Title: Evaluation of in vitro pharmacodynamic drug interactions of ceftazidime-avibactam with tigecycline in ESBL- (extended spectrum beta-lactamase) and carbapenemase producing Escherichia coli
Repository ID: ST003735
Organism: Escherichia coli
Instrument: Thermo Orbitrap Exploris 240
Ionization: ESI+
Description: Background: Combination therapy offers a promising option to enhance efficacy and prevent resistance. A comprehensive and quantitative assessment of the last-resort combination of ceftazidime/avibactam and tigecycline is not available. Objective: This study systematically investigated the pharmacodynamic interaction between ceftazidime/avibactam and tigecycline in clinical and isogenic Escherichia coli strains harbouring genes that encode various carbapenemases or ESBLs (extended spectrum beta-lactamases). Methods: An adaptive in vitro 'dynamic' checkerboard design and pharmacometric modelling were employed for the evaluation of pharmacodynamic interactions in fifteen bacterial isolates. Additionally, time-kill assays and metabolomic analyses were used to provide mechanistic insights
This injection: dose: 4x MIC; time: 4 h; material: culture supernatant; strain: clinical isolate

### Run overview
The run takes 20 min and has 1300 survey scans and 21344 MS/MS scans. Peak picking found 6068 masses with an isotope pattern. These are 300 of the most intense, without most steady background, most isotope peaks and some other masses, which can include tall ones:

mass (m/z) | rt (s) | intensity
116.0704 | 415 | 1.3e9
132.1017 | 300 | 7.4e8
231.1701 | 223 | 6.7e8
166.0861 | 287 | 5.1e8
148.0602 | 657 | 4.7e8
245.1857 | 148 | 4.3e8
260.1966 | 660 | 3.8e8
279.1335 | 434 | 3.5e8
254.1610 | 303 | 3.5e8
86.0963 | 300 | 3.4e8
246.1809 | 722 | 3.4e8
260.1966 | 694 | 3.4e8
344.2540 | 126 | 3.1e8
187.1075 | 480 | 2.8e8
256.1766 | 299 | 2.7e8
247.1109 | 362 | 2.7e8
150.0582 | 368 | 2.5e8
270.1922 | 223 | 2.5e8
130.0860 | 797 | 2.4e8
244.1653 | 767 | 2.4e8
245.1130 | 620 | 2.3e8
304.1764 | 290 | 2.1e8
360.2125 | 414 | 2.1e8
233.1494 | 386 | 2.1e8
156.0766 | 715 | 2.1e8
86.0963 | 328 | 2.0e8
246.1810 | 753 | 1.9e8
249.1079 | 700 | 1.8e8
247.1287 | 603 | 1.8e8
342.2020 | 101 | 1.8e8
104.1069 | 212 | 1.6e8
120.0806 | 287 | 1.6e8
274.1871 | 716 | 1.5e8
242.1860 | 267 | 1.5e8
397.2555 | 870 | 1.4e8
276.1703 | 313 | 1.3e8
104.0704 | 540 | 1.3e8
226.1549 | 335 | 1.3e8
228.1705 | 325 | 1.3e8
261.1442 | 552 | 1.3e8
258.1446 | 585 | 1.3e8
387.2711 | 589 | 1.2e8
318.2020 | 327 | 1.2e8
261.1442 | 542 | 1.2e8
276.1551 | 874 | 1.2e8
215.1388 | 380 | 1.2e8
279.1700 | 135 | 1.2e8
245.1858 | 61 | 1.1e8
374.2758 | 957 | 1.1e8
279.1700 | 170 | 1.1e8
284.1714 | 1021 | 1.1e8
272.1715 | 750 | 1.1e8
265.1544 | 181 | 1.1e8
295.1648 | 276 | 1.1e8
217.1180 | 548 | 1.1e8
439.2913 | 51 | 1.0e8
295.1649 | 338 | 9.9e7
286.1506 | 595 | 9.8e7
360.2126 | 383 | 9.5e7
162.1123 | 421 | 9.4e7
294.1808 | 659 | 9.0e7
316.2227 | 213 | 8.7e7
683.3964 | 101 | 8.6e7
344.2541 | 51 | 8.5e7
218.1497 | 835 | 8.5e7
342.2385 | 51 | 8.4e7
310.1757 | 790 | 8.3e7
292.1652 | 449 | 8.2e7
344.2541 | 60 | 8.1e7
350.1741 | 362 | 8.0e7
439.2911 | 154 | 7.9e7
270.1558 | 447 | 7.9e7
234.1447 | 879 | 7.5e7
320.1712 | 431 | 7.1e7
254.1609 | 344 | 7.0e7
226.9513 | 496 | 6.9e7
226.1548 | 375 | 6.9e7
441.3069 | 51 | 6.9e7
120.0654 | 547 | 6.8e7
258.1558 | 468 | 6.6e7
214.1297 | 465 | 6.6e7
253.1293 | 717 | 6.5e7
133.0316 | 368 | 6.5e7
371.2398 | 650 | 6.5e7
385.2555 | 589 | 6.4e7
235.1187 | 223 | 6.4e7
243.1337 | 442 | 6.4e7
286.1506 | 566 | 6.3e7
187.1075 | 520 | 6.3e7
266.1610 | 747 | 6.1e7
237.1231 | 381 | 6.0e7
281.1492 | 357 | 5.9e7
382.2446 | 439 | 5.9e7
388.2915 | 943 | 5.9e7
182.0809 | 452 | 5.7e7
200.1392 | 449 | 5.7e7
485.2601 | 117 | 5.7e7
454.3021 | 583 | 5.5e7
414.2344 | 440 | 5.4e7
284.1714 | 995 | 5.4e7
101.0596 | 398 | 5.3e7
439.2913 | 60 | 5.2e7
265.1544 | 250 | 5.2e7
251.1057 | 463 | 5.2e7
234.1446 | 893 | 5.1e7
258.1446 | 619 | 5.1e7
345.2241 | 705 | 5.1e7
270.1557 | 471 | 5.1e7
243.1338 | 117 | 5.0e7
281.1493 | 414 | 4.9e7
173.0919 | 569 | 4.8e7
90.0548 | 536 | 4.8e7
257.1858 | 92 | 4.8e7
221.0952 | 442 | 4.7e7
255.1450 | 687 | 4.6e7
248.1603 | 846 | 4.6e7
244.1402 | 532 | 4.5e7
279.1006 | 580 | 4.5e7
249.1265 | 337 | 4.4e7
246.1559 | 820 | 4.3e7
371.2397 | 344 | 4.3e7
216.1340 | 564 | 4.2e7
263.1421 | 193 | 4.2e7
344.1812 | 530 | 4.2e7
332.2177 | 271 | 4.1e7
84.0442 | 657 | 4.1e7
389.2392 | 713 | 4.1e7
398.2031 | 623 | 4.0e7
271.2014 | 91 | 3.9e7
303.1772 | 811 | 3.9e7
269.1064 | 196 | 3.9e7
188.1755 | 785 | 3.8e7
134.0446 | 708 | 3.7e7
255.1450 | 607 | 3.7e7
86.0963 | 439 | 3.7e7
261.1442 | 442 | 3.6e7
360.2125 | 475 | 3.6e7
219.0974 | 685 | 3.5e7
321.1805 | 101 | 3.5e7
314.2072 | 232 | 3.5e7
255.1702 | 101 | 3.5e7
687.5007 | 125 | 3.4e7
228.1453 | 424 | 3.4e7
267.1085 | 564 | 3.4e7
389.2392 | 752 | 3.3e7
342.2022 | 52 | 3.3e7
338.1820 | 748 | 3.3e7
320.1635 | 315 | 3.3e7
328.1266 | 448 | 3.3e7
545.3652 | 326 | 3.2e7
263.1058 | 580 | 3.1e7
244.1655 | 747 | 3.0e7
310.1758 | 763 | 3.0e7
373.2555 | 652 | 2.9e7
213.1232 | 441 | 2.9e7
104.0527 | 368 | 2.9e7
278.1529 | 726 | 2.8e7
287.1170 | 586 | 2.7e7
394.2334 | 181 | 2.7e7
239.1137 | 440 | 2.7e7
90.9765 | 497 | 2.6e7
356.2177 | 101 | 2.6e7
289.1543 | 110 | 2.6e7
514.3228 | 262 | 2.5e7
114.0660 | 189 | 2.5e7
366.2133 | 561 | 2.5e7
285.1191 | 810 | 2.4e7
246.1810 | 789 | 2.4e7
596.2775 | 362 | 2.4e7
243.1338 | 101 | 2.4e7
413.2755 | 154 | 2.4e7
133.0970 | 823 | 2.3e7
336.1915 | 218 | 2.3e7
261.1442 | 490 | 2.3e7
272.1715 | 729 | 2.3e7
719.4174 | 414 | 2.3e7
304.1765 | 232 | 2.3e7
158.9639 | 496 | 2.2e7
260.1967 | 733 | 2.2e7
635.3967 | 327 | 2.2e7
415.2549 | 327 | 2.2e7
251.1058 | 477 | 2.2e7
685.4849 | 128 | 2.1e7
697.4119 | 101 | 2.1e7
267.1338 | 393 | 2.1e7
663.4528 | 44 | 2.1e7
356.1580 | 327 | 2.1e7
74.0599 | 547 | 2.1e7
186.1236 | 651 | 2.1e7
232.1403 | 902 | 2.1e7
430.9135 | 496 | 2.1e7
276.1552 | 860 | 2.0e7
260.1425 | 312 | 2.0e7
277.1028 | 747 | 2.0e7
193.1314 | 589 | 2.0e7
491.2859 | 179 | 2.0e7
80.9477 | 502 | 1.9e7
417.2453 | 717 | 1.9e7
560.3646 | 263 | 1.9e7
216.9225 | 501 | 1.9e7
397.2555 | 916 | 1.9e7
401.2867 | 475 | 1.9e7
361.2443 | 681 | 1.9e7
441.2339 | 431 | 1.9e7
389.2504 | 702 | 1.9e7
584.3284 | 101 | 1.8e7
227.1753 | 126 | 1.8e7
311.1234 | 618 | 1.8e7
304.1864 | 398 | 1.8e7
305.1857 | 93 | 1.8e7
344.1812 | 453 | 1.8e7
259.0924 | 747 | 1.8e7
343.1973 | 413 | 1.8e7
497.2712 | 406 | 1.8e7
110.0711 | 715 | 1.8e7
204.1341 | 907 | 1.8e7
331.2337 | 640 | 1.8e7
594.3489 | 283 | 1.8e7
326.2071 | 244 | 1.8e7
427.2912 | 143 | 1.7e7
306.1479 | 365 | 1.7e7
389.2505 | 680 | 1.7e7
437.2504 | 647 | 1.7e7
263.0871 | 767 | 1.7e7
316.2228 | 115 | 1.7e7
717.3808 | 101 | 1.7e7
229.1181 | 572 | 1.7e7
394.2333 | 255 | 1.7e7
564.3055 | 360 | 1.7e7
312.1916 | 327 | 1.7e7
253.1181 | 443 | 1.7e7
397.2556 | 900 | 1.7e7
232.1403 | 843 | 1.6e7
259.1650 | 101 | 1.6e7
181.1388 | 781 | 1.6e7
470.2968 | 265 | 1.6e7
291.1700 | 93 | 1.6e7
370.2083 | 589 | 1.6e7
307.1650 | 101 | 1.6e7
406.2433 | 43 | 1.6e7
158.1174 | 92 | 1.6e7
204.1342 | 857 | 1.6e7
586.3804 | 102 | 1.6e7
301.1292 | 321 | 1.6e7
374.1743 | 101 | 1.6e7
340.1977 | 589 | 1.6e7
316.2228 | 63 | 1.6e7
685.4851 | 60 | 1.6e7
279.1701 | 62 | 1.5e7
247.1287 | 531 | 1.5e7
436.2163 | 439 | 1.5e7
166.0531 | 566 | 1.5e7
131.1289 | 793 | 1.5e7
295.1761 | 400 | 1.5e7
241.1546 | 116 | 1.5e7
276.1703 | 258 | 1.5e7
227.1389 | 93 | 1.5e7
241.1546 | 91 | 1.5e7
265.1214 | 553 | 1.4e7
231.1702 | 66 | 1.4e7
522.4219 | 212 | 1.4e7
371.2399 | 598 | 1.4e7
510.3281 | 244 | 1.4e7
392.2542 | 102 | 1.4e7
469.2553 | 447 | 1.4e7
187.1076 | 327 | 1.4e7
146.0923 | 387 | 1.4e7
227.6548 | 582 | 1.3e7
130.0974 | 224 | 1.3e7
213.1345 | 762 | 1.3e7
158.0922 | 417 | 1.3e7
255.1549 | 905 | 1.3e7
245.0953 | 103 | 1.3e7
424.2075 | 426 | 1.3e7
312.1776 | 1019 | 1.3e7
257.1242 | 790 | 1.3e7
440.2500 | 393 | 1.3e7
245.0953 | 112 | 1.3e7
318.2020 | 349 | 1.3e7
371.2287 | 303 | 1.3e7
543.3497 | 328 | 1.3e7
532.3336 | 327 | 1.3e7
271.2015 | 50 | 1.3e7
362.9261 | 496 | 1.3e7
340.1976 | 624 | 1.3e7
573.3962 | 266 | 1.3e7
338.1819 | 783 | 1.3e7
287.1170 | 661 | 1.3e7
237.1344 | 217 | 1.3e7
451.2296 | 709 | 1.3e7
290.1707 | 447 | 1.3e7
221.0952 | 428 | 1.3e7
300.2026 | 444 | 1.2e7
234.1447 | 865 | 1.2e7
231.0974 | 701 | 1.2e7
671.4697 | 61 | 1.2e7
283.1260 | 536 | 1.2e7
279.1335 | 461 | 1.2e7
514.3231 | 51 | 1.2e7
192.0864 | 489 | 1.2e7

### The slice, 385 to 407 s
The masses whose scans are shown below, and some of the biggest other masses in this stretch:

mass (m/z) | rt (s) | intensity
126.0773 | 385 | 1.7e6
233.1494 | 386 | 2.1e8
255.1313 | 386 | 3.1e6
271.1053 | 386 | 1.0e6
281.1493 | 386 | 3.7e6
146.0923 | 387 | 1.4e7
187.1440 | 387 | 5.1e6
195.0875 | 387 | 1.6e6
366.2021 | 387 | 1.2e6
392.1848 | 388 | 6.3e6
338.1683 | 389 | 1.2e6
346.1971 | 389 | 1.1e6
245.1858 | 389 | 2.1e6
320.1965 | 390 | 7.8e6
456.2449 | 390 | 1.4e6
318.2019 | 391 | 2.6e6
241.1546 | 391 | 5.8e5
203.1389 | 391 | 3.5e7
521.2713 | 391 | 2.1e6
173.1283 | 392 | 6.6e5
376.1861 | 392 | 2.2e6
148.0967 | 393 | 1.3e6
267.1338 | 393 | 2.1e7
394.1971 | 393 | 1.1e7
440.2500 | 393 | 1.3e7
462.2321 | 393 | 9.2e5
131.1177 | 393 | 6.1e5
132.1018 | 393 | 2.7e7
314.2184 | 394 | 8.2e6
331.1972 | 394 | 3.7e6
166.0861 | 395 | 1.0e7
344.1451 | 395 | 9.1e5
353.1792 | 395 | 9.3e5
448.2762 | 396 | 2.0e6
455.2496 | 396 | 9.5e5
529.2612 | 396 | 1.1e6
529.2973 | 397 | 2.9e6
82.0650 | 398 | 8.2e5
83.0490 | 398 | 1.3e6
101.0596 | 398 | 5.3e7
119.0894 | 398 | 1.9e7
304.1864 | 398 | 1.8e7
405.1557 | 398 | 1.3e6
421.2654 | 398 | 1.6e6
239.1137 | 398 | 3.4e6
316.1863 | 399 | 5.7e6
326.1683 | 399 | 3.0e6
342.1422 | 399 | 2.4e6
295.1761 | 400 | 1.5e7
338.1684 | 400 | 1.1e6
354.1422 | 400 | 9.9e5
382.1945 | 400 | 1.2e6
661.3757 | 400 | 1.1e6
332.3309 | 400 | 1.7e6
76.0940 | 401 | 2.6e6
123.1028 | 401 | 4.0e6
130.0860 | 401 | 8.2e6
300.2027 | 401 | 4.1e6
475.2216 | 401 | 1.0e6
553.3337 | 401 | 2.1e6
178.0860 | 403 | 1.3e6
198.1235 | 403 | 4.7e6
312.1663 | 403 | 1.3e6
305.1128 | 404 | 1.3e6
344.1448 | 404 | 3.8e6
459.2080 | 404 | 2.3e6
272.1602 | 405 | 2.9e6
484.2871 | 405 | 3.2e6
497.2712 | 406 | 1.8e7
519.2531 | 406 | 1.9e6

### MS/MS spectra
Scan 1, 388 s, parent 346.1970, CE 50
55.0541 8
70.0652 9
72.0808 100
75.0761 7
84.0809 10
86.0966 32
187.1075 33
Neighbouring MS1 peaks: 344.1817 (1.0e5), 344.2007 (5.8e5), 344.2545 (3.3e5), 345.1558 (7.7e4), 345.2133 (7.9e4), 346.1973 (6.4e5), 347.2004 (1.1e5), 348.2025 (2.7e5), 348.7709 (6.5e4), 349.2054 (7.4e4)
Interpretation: Ion C15H28N3O6+, likely [M+H]+ of C15H27N3O6; structure open. (p = 0.99). Class: Polypeptides.
Fragment ions: 55.0541: C4H7+ | 70.0652: C4H8N+ | 72.0808: C4H10N+ | 84.0809: C5H10N+ | 86.0966: C5H12N+ | 187.1075: C8H15N2O3+

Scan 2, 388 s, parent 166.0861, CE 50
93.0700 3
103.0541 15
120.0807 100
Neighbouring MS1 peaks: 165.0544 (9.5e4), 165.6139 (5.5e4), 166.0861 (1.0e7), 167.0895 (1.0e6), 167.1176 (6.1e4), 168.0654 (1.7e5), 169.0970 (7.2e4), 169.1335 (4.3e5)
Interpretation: Phenylalanine, C9H11NO2, [M+H]+, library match (level 2). SMILES NC(Cc1ccccc1)C(=O)O.
Fragment ions: 93.0700: C7H9+ (loss of C2H3NO2) | 103.0541: C8H7+ (loss of CH5NO2) | 120.0807: C8H10N+ (loss of CH2O2)

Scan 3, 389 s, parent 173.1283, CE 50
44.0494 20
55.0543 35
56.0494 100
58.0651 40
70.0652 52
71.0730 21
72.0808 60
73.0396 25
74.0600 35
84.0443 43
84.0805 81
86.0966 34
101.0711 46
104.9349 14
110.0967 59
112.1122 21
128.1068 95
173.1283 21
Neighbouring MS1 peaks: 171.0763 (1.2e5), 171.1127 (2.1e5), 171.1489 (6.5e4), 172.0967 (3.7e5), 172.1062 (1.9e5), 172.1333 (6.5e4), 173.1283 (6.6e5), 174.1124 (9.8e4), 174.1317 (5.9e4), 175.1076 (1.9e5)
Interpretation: Composition C8H17N2O2+; not identified further. Possibly formed in the source. (p = 0.99).
Fragment ions: 44.0494: C2H6N+ | 55.0543: C4H7+ | 56.0494: C3H6N+ | 58.0651: C3H8N+ | 70.0652: C4H8N+ | 72.0808: C4H10N+ | 73.0396: C2H5N2O+ | 74.0600: C3H8NO+ (loss of C5H9NO) | 84.0443: C4H6NO+ (loss of C4H11NO) | 84.0805: C5H10N+ (loss of C3H7NO2) | 86.0966: C5H12N+ (loss of C3H5NO2) | 101.0711: C4H9N2O+ (loss of C4H8O) | 110.0967: C7H12N+ (loss of CH5NO2) | 112.1122: C7H14N+ (loss of CH3NO2) | 128.1068: C7H14NO+ (loss of CH3NO) | 173.1283: C8H17N2O2+ (precursor)

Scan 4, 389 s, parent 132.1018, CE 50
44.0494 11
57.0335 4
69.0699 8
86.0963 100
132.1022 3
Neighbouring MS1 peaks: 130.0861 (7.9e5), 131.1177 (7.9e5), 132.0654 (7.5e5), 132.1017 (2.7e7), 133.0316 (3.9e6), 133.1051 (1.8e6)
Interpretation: Level 3: C6H13NO2 | [M+H]+ | Leucine or isomer | CC(C)CC(N)C(=O)O Could also be Norleucine (CCCCC(N)C(=O)O).
Fragment ions: 44.0494: C2H6N+ (loss of C4H8O2) | 69.0699: C5H9+ (loss of CH5NO2) | 86.0963: C5H12N+ (loss of CH2O2) | 132.1022: C6H14NO2+ (precursor)

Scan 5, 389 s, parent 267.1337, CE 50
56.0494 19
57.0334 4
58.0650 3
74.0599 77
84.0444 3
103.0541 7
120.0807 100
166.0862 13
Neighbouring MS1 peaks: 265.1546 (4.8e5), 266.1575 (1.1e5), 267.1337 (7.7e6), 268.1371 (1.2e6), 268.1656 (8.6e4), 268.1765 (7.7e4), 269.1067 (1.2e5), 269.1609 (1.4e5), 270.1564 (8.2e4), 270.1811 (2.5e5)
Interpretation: Formula C13H18N2O4, ion [M+H]+. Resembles H-Thr-Phe-OH (CC(O)C(N)C(=O)NC(Cc1ccccc1)C(=O)O) but not peak for peak; possibly an isomer.
Fragment ions: 56.0494: C3H6N+ | 57.0334: C3H5O+ | 58.0650: C3H8N+ | 74.0599: C3H8NO+ | 84.0444: C4H6NO+ | 120.0807: C8H10N+ | 166.0862: C9H12NO2+

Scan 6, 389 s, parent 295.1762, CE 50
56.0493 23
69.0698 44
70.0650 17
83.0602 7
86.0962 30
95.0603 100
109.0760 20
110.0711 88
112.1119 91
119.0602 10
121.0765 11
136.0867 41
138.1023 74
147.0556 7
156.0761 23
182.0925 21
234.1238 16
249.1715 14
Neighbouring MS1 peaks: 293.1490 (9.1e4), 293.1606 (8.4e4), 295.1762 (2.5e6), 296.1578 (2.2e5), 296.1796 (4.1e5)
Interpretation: Ion C14H23N4O3+, likely [M+H]+ of C14H22N4O3; structure open. (p = 0.80).
Fragment ions: 56.0493: C3H6N+ | 69.0698: C5H9+ | 70.0650: C4H8N+ | 83.0602: C4H7N2+ | 86.0962: C5H12N+ | 95.0603: C5H7N2+ | 109.0760: C6H9N2+ | 110.0711: C5H8N3+ | 112.1119: C7H14N+ | 119.0602: C7H7N2+ | 121.0765: C7H9N2+ | 136.0867: C7H10N3+ | 138.1023: C7H12N3+ | 147.0556: C8H7N2O+ | 156.0761: C6H10N3O2+ | 182.0925: C8H12N3O2+ | 234.1238: C12H16N3O2+ (loss of C2H7NO) | 249.1715: C13H21N4O+ (loss of CH2O2)

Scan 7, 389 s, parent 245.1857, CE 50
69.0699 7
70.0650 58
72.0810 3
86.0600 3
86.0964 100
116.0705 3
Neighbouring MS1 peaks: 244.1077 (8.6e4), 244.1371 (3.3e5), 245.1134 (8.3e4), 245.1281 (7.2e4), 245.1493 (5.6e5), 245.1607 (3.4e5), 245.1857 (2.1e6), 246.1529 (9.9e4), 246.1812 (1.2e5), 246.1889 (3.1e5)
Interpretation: Ion C12H25N2O3+, likely [M+H]+ of C12H24N2O3; structure open. (p = 0.95).
Fragment ions: 69.0699: C5H9+ | 70.0650: C4H8N+ | 86.0964: C5H12N+

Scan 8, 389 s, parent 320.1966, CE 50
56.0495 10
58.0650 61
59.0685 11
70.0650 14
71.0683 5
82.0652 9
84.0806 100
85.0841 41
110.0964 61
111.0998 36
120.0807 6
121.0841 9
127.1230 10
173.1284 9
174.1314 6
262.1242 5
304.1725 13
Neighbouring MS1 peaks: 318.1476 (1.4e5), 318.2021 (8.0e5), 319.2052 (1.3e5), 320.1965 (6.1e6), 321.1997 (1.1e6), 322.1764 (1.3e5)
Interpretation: Ion C17H26N3O3+, likely [M+H]+ of C17H25N3O3; structure open. (p = 0.87).
Structure candidates for C17H25N3O3 [M+H]+, most likely first: NCCCN1CCCC1C(=O)NC(Cc1ccccc1)C(=O)O (in silico), p=10% | not listed, p=90%
Fragment ions: 56.0495: C3H6N+ | 58.0650: C3H8N+ | 70.0650: C4H8N+ | 82.0652: C5H8N+ | 84.0806: C5H10N+ | 110.0964: C7H12N+ | 120.0807: C8H10N+ | 127.1230: C7H15N2+ | 173.1284: C8H17N2O2+

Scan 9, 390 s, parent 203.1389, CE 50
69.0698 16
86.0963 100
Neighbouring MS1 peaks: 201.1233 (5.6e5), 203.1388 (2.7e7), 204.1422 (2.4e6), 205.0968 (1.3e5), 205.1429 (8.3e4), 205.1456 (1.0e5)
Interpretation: Composition C9H19N2O3+; not identified further. (p = 0.99).
Structure candidates for C9H18N2O3 [M+H]+, most likely first: Leu-ala, CC(C)CC(N)C(=O)NC(C)C(=O)O, p=24% | Ala-Ile, CCC(C)C(NC(=O)C(C)N)C(=O)O, p=6% | H-ile-ala-oh, CCC(C)C(N)C(=O)NC(C)C(=O)O, p=4% | not listed, p=66%
Fragment ions: 69.0698: C5H9+ | 86.0963: C5H12N+

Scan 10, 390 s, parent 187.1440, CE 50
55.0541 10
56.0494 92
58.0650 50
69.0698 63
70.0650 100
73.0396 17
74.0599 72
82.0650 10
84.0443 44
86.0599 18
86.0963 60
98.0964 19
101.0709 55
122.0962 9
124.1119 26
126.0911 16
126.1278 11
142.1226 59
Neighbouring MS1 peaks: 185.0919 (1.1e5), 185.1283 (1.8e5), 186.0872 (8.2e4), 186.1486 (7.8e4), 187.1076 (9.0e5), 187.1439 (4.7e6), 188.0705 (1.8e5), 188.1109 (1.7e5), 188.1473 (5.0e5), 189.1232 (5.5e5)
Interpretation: Composition C9H19N2O2+; not identified further. Possibly formed in the source. (p = 0.99).
Fragment ions: 55.0541: C4H7+ | 56.0494: C3H6N+ | 58.0650: C3H8N+ | 69.0698: C5H9+ | 70.0650: C4H8N+ | 73.0396: C2H5N2O+ | 74.0599: C3H8NO+ | 82.0650: C5H8N+ | 84.0443: C4H6NO+ | 86.0599: C4H8NO+ | 86.0963: C5H12N+ | 98.0964: C6H12N+ (loss of C3H7NO2) | 101.0709: C4H9N2O+ (loss of C5H10O) | 122.0962: C8H12N+ | 124.1119: C8H14N+ (loss of CH5NO2) | 126.0911: C7H12NO+ (loss of C2H7NO) | 126.1278: C8H16N+ (loss of CH3NO2) | 142.1226: C8H16NO+ (loss of CH3NO)

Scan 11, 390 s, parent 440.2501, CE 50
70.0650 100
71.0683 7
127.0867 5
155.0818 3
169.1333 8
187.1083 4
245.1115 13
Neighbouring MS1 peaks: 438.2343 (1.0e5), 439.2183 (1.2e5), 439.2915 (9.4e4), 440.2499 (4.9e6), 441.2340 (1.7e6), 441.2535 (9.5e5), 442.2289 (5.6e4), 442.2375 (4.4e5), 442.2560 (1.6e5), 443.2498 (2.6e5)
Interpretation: Ion C20H34N5O6+, likely [M+H]+ of C20H33N5O6; structure open. (p = 0.94). Class: Polypeptides.
Structure candidates for C20H33N5O6 [M+H]+, most likely first: CC(NC(=O)C1CCCN1C(=O)CNC(=O)C(NC(=O)C1CCCN1)C(C)C)C(=O)O (in silico), p=17% | CC(NC(=O)C1CCCN1C(=O)CNC(=O)C1CCCN1C(=O)C(N)C(C)C)C(=O)O (in silico), p=3% | not listed, p=80%
Fragment ions: 70.0650: C4H8N+ | 127.0867: C6H11N2O+ | 169.1333: C9H17N2O+ | 245.1115: C8H15N5O4+•

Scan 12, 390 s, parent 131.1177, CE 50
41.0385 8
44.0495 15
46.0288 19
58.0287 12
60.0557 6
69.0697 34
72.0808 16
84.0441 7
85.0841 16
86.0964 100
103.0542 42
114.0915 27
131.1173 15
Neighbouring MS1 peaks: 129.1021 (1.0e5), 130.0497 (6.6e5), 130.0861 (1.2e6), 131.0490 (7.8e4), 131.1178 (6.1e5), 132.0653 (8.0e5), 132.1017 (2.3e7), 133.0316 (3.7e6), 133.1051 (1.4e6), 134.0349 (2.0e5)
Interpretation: Ion C6H15N2O+, likely [M+H]+ of C6H14N2O; structure open. (p = 0.96).
Structure candidates for C6H14N2O [M+H]+, most likely first: N-(5-aminopentyl)formamide, NCCCCCNC=O, p=45% | not listed, p=55%
Fragment ions: 41.0385: C3H5+ (loss of C3H10N2O) | 44.0495: C2H6N+ (loss of C4H9NO) | 46.0288: CH4NO+ (loss of C5H11N) | 58.0287: C2H4NO+ (loss of C4H11N) | 69.0697: C5H9+ (loss of CH6N2O) | 72.0808: C4H10N+ (loss of C2H5NO) | 86.0964: C5H12N+ (loss of CH3NO) | 114.0915: C6H12NO+ (loss of NH3) | 131.1173: C6H15N2O+ (precursor)

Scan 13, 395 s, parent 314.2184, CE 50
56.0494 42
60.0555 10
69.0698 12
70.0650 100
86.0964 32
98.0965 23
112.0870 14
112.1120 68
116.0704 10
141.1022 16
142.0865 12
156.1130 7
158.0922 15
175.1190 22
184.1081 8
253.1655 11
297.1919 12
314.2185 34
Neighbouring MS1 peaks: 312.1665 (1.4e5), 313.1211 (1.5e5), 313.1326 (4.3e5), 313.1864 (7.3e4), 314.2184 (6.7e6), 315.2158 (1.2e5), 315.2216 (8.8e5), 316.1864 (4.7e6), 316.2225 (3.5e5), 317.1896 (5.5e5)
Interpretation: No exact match. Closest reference: isoleucylarginine, CCC(C)C(N)C(=O)NC(CCCN=C(N)N)C(=O)O ([M+H]+ 288.2030), shifted by +26.0157 (+C2H2). That gives C14H27N5O3 ([M+H]+). The link is tentative.
Fragment ions: 69.0698: C5H9+ | 70.0650: C4H8N+ | 86.0964: C5H12N+ | 98.0965: C6H12N+ | 112.0870: C5H10N3+ | 112.1120: C7H14N+ | 116.0704: C5H10NO2+ | 141.1022: C7H13N2O+ | 142.0865: C7H12NO2+ | 156.1130: C7H14N3O+ | 158.0922: C6H12N3O2+ | 175.1190: C6H15N4O2+ | 184.1081: C8H14N3O2+ | 253.1655: C12H21N4O2+ (loss of C2H7NO) | 314.2185: C14H28N5O3+ (precursor)

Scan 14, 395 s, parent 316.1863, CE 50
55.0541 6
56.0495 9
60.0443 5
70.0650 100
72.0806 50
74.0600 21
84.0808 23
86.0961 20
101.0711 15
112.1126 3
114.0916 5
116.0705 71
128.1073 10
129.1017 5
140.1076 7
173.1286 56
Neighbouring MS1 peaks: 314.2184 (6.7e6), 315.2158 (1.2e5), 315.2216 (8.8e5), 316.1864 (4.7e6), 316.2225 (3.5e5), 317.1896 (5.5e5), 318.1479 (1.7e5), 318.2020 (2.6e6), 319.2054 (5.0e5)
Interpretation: Ion C14H26N3O5+, likely [M+H]+ of C14H25N3O5; structure open. (p = 1.00). Class: Carboxylic acids and derivatives.
Structure candidates for C14H25N3O5 [M+H]+, most likely first: Thr-Val-Pro, CC(C)C(NC(=O)C(N)C(C)O)C(=O)N1CCCC1C(=O)O, p=20% | not listed, p=80%
Fragment ions: 55.0541: C4H7+ | 56.0495: C3H6N+ | 60.0443: C2H6NO+ | 70.0650: C4H8N+ | 72.0806: C4H10N+ | 74.0600: C3H8NO+ | 84.0808: C5H10N+ | 86.0961: C5H12N+ | 101.0711: C4H9N2O+ | 114.0916: C6H12NO+ | 116.0705: C5H10NO2+ | 128.1073: C7H14NO+ | 129.1017: C6H13N2O+ | 140.1076: C8H14NO+ | 173.1286: C8H17N2O2+

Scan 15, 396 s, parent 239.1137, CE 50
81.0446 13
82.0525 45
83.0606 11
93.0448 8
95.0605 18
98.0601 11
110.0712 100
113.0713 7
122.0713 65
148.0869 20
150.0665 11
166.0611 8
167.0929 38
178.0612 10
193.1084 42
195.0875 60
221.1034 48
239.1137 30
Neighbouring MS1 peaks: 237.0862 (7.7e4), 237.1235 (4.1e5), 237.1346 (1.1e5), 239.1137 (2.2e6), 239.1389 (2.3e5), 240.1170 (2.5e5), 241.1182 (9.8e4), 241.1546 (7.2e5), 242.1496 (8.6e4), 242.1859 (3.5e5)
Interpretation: Ion C10H15N4O3+, likely [M+H]+ of C10H14N4O3; structure open. (p = 0.86). Class: Carboxylic acids and derivatives.
Structure candidates, most likely first: CC(O)C1NC(=O)C(Cc2cnc[nH]2)NC1=O as [M+H]+ (in silico), p=13% | Thr-His, CC(O)C(N)C(=O)NC(Cc1cnc[nH]1)C(=O)O as [M+H-H2O]+, p=10% | not listed, p=77%
Fragment ions: 81.0446: C4H5N2+ | 83.0606: C4H7N2+ | 93.0448: C5H5N2+ | 95.0605: C5H7N2+ | 98.0601: C5H8NO+ | 110.0712: C5H8N3+ | 113.0713: C5H9N2O+ | 122.0713: C6H8N3+ | 148.0869: C8H10N3+ (loss of C2H5NO3) | 150.0665: C7H8N3O+ (loss of C3H7NO2) | 166.0611: C7H8N3O2+ (loss of C3H7NO) | 167.0929: C7H11N4O+ (loss of C3H4O2) | 178.0612: C8H8N3O2+ (loss of C2H7NO) | 193.1084: C9H13N4O+ (loss of CH2O2) | 195.0875: C8H11N4O2+ (loss of C2H4O) | 221.1034: C10H13N4O2+ (loss of H2O) | 239.1137: C10H15N4O3+ (precursor)

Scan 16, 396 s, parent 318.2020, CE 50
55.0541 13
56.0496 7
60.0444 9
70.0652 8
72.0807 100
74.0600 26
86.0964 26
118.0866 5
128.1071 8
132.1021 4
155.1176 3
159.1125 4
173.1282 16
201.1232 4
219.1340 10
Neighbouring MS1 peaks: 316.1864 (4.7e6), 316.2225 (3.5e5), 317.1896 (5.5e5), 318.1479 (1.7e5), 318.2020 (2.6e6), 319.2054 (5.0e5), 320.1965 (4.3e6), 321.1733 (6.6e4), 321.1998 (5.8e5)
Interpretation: Ion C14H28N3O5+, likely [M+H]+ of C14H27N3O5; structure open. (p = 0.97).
Structure candidates for C14H27N3O5 [M+H]+, most likely first: Leu-Ser-Val, CC(C)CC(N)C(=O)NC(CO)C(=O)NC(C(=O)O)C(C)C, p=12% | Ser-Leu-Val, CC(C)CC(NC(=O)C(N)CO)C(=O)NC(C(=O)O)C(C)C, p=4% | not listed, p=84%
Fragment ions: 55.0541: C4H7+ | 56.0496: C3H6N+ | 60.0444: C2H6NO+ | 70.0652: C4H8N+ | 72.0807: C4H10N+ | 74.0600: C3H8NO+ | 86.0964: C5H12N+ | 118.0866: C5H12NO2+ | 128.1071: C7H14NO+ | 132.1021: C6H14NO2+ | 159.1125: C7H15N2O2+ | 173.1282: C8H17N2O2+ | 219.1340: C9H19N2O4+ (loss of C5H9NO)

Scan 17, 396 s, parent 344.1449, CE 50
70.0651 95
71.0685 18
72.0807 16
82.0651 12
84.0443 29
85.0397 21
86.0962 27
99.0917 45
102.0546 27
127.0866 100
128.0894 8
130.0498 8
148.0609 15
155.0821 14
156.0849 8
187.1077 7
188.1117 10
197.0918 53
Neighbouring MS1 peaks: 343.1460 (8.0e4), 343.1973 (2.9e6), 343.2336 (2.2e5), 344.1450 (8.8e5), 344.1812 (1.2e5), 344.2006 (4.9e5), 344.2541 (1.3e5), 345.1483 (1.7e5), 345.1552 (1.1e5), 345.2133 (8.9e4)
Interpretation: Ion C14H22N3O7+, likely [M+H]+ of C14H21N3O7; structure open. (p = 0.98).
Fragment ions: 70.0651: C4H8N+ | 72.0807: C4H10N+ | 82.0651: C5H8N+ | 84.0443: C4H6NO+ | 85.0397: C3H5N2O+ | 86.0962: C5H12N+ | 99.0917: C5H11N2+ | 102.0546: C4H8NO2+ | 127.0866: C6H11N2O+ | 130.0498: C5H8NO3+ | 148.0609: C5H10NO4+ | 155.0821: C7H11N2O2+ | 187.1077: C8H15N2O3+ | 197.0918: C9H13N2O3+

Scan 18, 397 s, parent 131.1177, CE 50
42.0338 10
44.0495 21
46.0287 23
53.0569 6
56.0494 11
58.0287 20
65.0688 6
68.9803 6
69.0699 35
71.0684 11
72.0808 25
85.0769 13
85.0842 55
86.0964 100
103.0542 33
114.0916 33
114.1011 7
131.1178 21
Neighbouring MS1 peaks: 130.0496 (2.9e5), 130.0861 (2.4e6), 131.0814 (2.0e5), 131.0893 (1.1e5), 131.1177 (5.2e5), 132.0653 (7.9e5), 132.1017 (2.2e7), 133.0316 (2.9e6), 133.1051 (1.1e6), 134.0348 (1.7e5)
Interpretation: Ion C6H15N2O+, likely [M+H]+ of C6H14N2O; structure open. (p = 0.94).
Structure candidates for C6H14N2O [M+H]+, most likely first: N-(5-aminopentyl)formamide, NCCCCCNC=O, p=45% | not listed, p=55%
Fragment ions: 42.0338: C2H4N+ (loss of C4H11NO) | 44.0495: C2H6N+ (loss of C4H9NO) | 46.0287: CH4NO+ (loss of C5H11N) | 56.0494: C3H6N+ (loss of C3H9NO) | 58.0287: C2H4NO+ (loss of C4H11N) | 69.0699: C5H9+ (loss of CH6N2O) | 72.0808: C4H10N+ (loss of C2H5NO) | 85.0769: C4H9N2+ (loss of C2H6O) | 86.0964: C5H12N+ (loss of CH3NO) | 114.0916: C6H12NO+ (loss of NH3) | 131.1178: C6H15N2O+ (precursor)

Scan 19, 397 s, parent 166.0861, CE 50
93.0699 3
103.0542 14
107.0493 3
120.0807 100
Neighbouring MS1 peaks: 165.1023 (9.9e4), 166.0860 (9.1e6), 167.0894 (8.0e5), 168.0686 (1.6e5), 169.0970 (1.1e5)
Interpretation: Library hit: Phenylalanine; C9H11NO2; [M+H]+; NC(Cc1ccccc1)C(=O)O.
Fragment ions: 93.0699: C7H9+ (loss of C2H3NO2) | 103.0542: C8H7+ (loss of CH5NO2) | 107.0493: C7H7O+ (loss of C2H5NO) | 120.0807: C8H10N+ (loss of CH2O2)

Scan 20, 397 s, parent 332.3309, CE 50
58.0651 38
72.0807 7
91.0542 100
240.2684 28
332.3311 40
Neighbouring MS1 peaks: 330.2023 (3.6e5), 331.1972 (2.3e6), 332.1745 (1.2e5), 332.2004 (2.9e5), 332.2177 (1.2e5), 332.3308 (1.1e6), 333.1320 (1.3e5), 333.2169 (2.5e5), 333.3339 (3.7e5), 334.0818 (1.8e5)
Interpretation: Composition C23H42N+; not identified further. (p = 1.00). Class: Benzene and substituted derivatives.
Fragment ions: 58.0651: C3H8N+ | 72.0807: C4H10N+ | 91.0542: C7H7+ | 240.2684: C16H34N+ (loss of C7H8) | 332.3311: C23H42N+ (precursor)

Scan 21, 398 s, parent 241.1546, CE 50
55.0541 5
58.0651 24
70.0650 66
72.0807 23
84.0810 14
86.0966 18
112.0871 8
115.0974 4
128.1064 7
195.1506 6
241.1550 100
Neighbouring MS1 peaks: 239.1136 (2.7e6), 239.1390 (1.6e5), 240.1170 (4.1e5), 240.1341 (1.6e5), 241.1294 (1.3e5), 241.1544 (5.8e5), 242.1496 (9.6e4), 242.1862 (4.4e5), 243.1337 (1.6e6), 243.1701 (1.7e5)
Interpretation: Composition C12H21N2O3+; not identified further. (p = 1.00). Class: Carboxylic acids and derivatives.
Fragment ions: 55.0541: C4H7+ | 58.0651: C3H8N+ | 70.0650: C4H8N+ | 72.0807: C4H10N+ | 84.0810: C5H10N+ | 86.0966: C5H12N+ | 128.1064: C7H14NO+ | 241.1550: C12H21N2O3+ (precursor)

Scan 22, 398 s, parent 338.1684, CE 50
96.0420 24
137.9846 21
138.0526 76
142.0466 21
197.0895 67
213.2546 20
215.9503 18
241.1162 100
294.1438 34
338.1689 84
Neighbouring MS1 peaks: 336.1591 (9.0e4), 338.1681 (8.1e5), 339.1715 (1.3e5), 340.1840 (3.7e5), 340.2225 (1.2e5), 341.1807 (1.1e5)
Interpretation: Elutes with scan 14, and together they fit one molecule, C14H25N3O5, as [M+H]+ there and [M+Na]+ here. The ion is then C14H25N3NaO5+.
Structure candidates for C14H25N3O5 [M+Na]+, most likely first: Thr-Val-Pro, CC(C)C(NC(=O)C(N)C(C)O)C(=O)N1CCCC1C(=O)O, p=49% | not listed, p=51%
Fragment ions: 96.0420: C3H7NNaO+ | 138.0526: C5H9NNaO2+ | 197.0895: C7H14N2NaO3+ | 241.1162: C9H18N2NaO4+ (loss of C5H7NO) | 338.1689: C14H25N3NaO5+ (precursor)

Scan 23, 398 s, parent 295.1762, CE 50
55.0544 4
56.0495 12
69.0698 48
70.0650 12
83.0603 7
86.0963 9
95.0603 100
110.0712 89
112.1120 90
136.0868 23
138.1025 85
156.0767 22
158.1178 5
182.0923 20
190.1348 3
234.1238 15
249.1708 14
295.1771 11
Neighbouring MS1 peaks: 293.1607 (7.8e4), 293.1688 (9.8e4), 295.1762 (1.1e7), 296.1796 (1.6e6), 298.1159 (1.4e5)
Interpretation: Ion C14H23N4O3+, likely [M+H]+ of C14H22N4O3; structure open. (p = 0.80).
Fragment ions: 56.0495: C3H6N+ | 69.0698: C5H9+ | 70.0650: C4H8N+ | 83.0603: C4H7N2+ | 86.0963: C5H12N+ | 95.0603: C5H7N2+ | 110.0712: C5H8N3+ | 112.1120: C7H14N+ | 136.0868: C7H10N3+ | 138.1025: C7H12N3+ | 156.0767: C6H10N3O2+ | 158.1178: C8H16NO2+ | 182.0923: C8H12N3O2+ | 234.1238: C12H16N3O2+ (loss of C2H7NO) | 249.1708: C13H21N4O+ (loss of CH2O2) | 295.1771: C14H23N4O3+ (precursor)

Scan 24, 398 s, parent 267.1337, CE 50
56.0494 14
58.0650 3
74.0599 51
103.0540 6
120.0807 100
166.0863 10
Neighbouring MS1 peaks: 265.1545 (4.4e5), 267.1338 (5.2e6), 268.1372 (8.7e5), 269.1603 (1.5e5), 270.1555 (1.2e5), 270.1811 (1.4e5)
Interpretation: Tentative: H-Thr-Phe-OH (C13H18N2O4, [M+H]+), OC(=O)C(Cc1ccccc1)NC(=O)C(N)C(C)O, or a close isomer.
Fragment ions: 56.0494: C3H6N+ | 58.0650: C3H8N+ | 74.0599: C3H8NO+ | 120.0807: C8H10N+ | 166.0863: C9H12NO2+

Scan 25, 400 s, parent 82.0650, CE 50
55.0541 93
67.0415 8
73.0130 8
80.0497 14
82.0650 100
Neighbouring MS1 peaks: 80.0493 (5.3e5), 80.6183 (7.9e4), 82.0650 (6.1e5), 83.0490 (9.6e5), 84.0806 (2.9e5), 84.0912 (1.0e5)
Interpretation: Composition C5H8N+; not identified further. Possibly formed in the source. (p = 1.00).
Fragment ions: 55.0541: C4H7+ (loss of HCN) | 82.0650: C5H8N+ (precursor)

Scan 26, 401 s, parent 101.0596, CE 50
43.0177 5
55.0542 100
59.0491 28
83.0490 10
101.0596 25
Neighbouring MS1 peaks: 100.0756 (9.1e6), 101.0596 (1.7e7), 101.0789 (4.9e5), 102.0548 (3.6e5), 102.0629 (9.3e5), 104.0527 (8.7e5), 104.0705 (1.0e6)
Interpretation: Composition C5H9O2+; not identified further. (p = 1.00).
Fragment ions: 43.0177: C2H3O+ (loss of C3H6O) | 55.0542: C4H7+ (loss of CH2O2) | 59.0491: C3H7O+ (loss of C2H2O) | 83.0490: C5H7O+ (loss of H2O) | 101.0596: C5H9O2+ (precursor)

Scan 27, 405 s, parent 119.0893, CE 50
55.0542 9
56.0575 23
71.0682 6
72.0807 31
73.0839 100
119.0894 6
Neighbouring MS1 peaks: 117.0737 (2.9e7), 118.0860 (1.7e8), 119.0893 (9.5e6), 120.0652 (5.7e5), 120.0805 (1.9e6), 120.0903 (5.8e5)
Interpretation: Ion formula probably C5H12NO2+. The selected precursor is its M+1 isotope peak.

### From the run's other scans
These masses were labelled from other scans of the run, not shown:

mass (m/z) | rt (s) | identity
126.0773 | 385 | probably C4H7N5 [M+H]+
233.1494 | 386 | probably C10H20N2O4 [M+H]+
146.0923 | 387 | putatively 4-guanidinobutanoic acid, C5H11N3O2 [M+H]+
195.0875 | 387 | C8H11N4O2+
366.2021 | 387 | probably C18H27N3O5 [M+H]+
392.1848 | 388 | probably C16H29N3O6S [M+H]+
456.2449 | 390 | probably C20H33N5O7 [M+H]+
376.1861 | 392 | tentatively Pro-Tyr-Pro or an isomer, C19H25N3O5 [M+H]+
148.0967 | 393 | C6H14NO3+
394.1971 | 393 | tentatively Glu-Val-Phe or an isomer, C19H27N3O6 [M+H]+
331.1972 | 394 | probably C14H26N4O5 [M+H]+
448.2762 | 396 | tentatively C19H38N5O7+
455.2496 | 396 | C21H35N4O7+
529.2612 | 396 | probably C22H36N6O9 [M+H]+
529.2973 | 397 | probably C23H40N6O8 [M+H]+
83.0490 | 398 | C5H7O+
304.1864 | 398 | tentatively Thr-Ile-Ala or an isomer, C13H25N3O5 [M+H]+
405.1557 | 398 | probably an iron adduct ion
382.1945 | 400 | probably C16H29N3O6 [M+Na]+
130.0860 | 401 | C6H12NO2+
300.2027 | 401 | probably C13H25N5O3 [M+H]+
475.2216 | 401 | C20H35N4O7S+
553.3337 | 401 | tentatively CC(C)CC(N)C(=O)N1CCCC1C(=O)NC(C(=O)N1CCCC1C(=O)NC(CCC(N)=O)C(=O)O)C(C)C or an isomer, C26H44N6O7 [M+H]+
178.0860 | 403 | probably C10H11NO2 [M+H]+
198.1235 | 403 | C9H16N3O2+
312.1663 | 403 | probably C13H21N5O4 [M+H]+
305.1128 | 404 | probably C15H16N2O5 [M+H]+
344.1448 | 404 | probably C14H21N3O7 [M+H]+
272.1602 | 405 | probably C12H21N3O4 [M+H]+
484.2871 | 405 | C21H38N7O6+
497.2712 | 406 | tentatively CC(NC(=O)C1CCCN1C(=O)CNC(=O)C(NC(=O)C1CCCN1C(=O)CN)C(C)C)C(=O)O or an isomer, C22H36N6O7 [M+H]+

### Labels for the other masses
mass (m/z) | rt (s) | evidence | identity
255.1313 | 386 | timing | probably [M+Na]+ of the molecule that gives 233.1494 (C10H20N2O4)
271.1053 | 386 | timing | probably [M+K]+ of the molecule that gives 233.1494 (C10H20N2O4)
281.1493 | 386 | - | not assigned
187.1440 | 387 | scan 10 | C9H19N2O2+
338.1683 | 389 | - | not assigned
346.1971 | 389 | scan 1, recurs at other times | probably C15H27N3O6 [M+H]+ (perhaps background, or a peak's tail)
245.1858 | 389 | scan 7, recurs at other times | probably C12H24N2O3 [M+H]+ (perhaps background, or a peak's tail)
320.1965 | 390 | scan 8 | probably C17H25N3O3 [M+H]+
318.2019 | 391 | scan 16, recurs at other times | probably C14H27N3O5 [M+H]+ (perhaps background, or a peak's tail)
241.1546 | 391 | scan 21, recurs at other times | C12H21N2O3+ (perhaps background, or a peak's tail)
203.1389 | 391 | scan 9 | C9H19N2O3+
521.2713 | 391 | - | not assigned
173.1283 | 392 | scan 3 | C8H17N2O2+
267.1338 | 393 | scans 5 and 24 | tentatively H-Thr-Phe-OH or an isomer, C13H18N2O4 [M+H]+
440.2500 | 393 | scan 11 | probably C20H33N5O6 [M+H]+
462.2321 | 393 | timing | probably [M+Na]+ of the molecule that gives 440.2500 (C20H33N5O6)
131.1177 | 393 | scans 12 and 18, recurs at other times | probably C6H14N2O [M+H]+ (perhaps background, or a peak's tail)
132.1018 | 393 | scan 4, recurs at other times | tentatively Leucine or an isomer, C6H13NO2 [M+H]+ (perhaps background, or a peak's tail)
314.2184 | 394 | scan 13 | probably C14H27N5O3 [M+H]+
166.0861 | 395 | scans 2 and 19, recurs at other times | putatively Phenylalanine, C9H11NO2 [M+H]+ (perhaps background, or a peak's tail)
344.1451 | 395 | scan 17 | probably C14H21N3O7 [M+H]+
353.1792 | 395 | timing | probably [M+Na]+ of the molecule that gives 331.1972 (C14H26N4O5)
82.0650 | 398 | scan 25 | C5H8N+
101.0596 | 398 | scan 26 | C5H9O2+
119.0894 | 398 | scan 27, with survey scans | probably an isotope peak of 118.0860
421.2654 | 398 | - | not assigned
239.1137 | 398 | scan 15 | probably C10H14N4O3 [M+H]+
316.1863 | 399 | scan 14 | probably C14H25N3O5 [M+H]+
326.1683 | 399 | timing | probably [M+Na]+ of the molecule that gives 304.1864 (tentatively Thr-Ile-Ala or an isomer)
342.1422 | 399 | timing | probably [M+K]+ of the molecule that gives 304.1864 (tentatively Thr-Ile-Ala or an isomer)
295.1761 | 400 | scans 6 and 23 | probably C14H22N4O3 [M+H]+
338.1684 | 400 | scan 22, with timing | probably [M+Na]+ of the molecule that gives 316.1863 (C14H25N3O5)
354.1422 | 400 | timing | probably [M+K]+ of the molecule that gives 316.1863 (C14H25N3O5)
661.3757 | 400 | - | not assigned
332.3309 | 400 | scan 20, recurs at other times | C23H42N+ (perhaps background, or a peak's tail)
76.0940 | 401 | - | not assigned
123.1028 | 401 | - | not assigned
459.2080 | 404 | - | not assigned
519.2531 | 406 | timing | probably [M+Na]+ of the molecule that gives 497.2712 (C22H36N6O7)

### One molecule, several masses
- At 386 s, 3 masses probably come from one molecule, C10H20N2O4: 233.1494 [M+H]+, 255.1313 [M+Na]+ and 271.1053 [M+K]+.
- At 393 s, 2 masses probably come from one molecule, C20H33N5O6: 440.2500 [M+H]+ and 462.2321 [M+Na]+.
- At 394 s, 2 masses probably come from one molecule, C14H26N4O5: 331.1972 [M+H]+ and 353.1792 [M+Na]+.
- At 398 s, 3 masses probably come from one molecule, tentatively Thr-Ile-Ala or an isomer (C13H25N3O5): 304.1864 [M+H]+, 326.1683 [M+Na]+ and 342.1422 [M+K]+.
- At 399 s, 3 masses probably come from one molecule, C14H25N3O5: 316.1863 [M+H]+, 338.1684 [M+Na]+ and 354.1422 [M+K]+.
- At 406 s, 2 masses probably come from one molecule, tentatively CC(NC(=O)C1CCCN1C(=O)CNC(=O)C(NC(=O)C1CCCN1C(=O)CN)C(C)C)C(=O)O or an isomer (C22H36N6O7): 497.2712 [M+H]+ and 519.2531 [M+Na]+.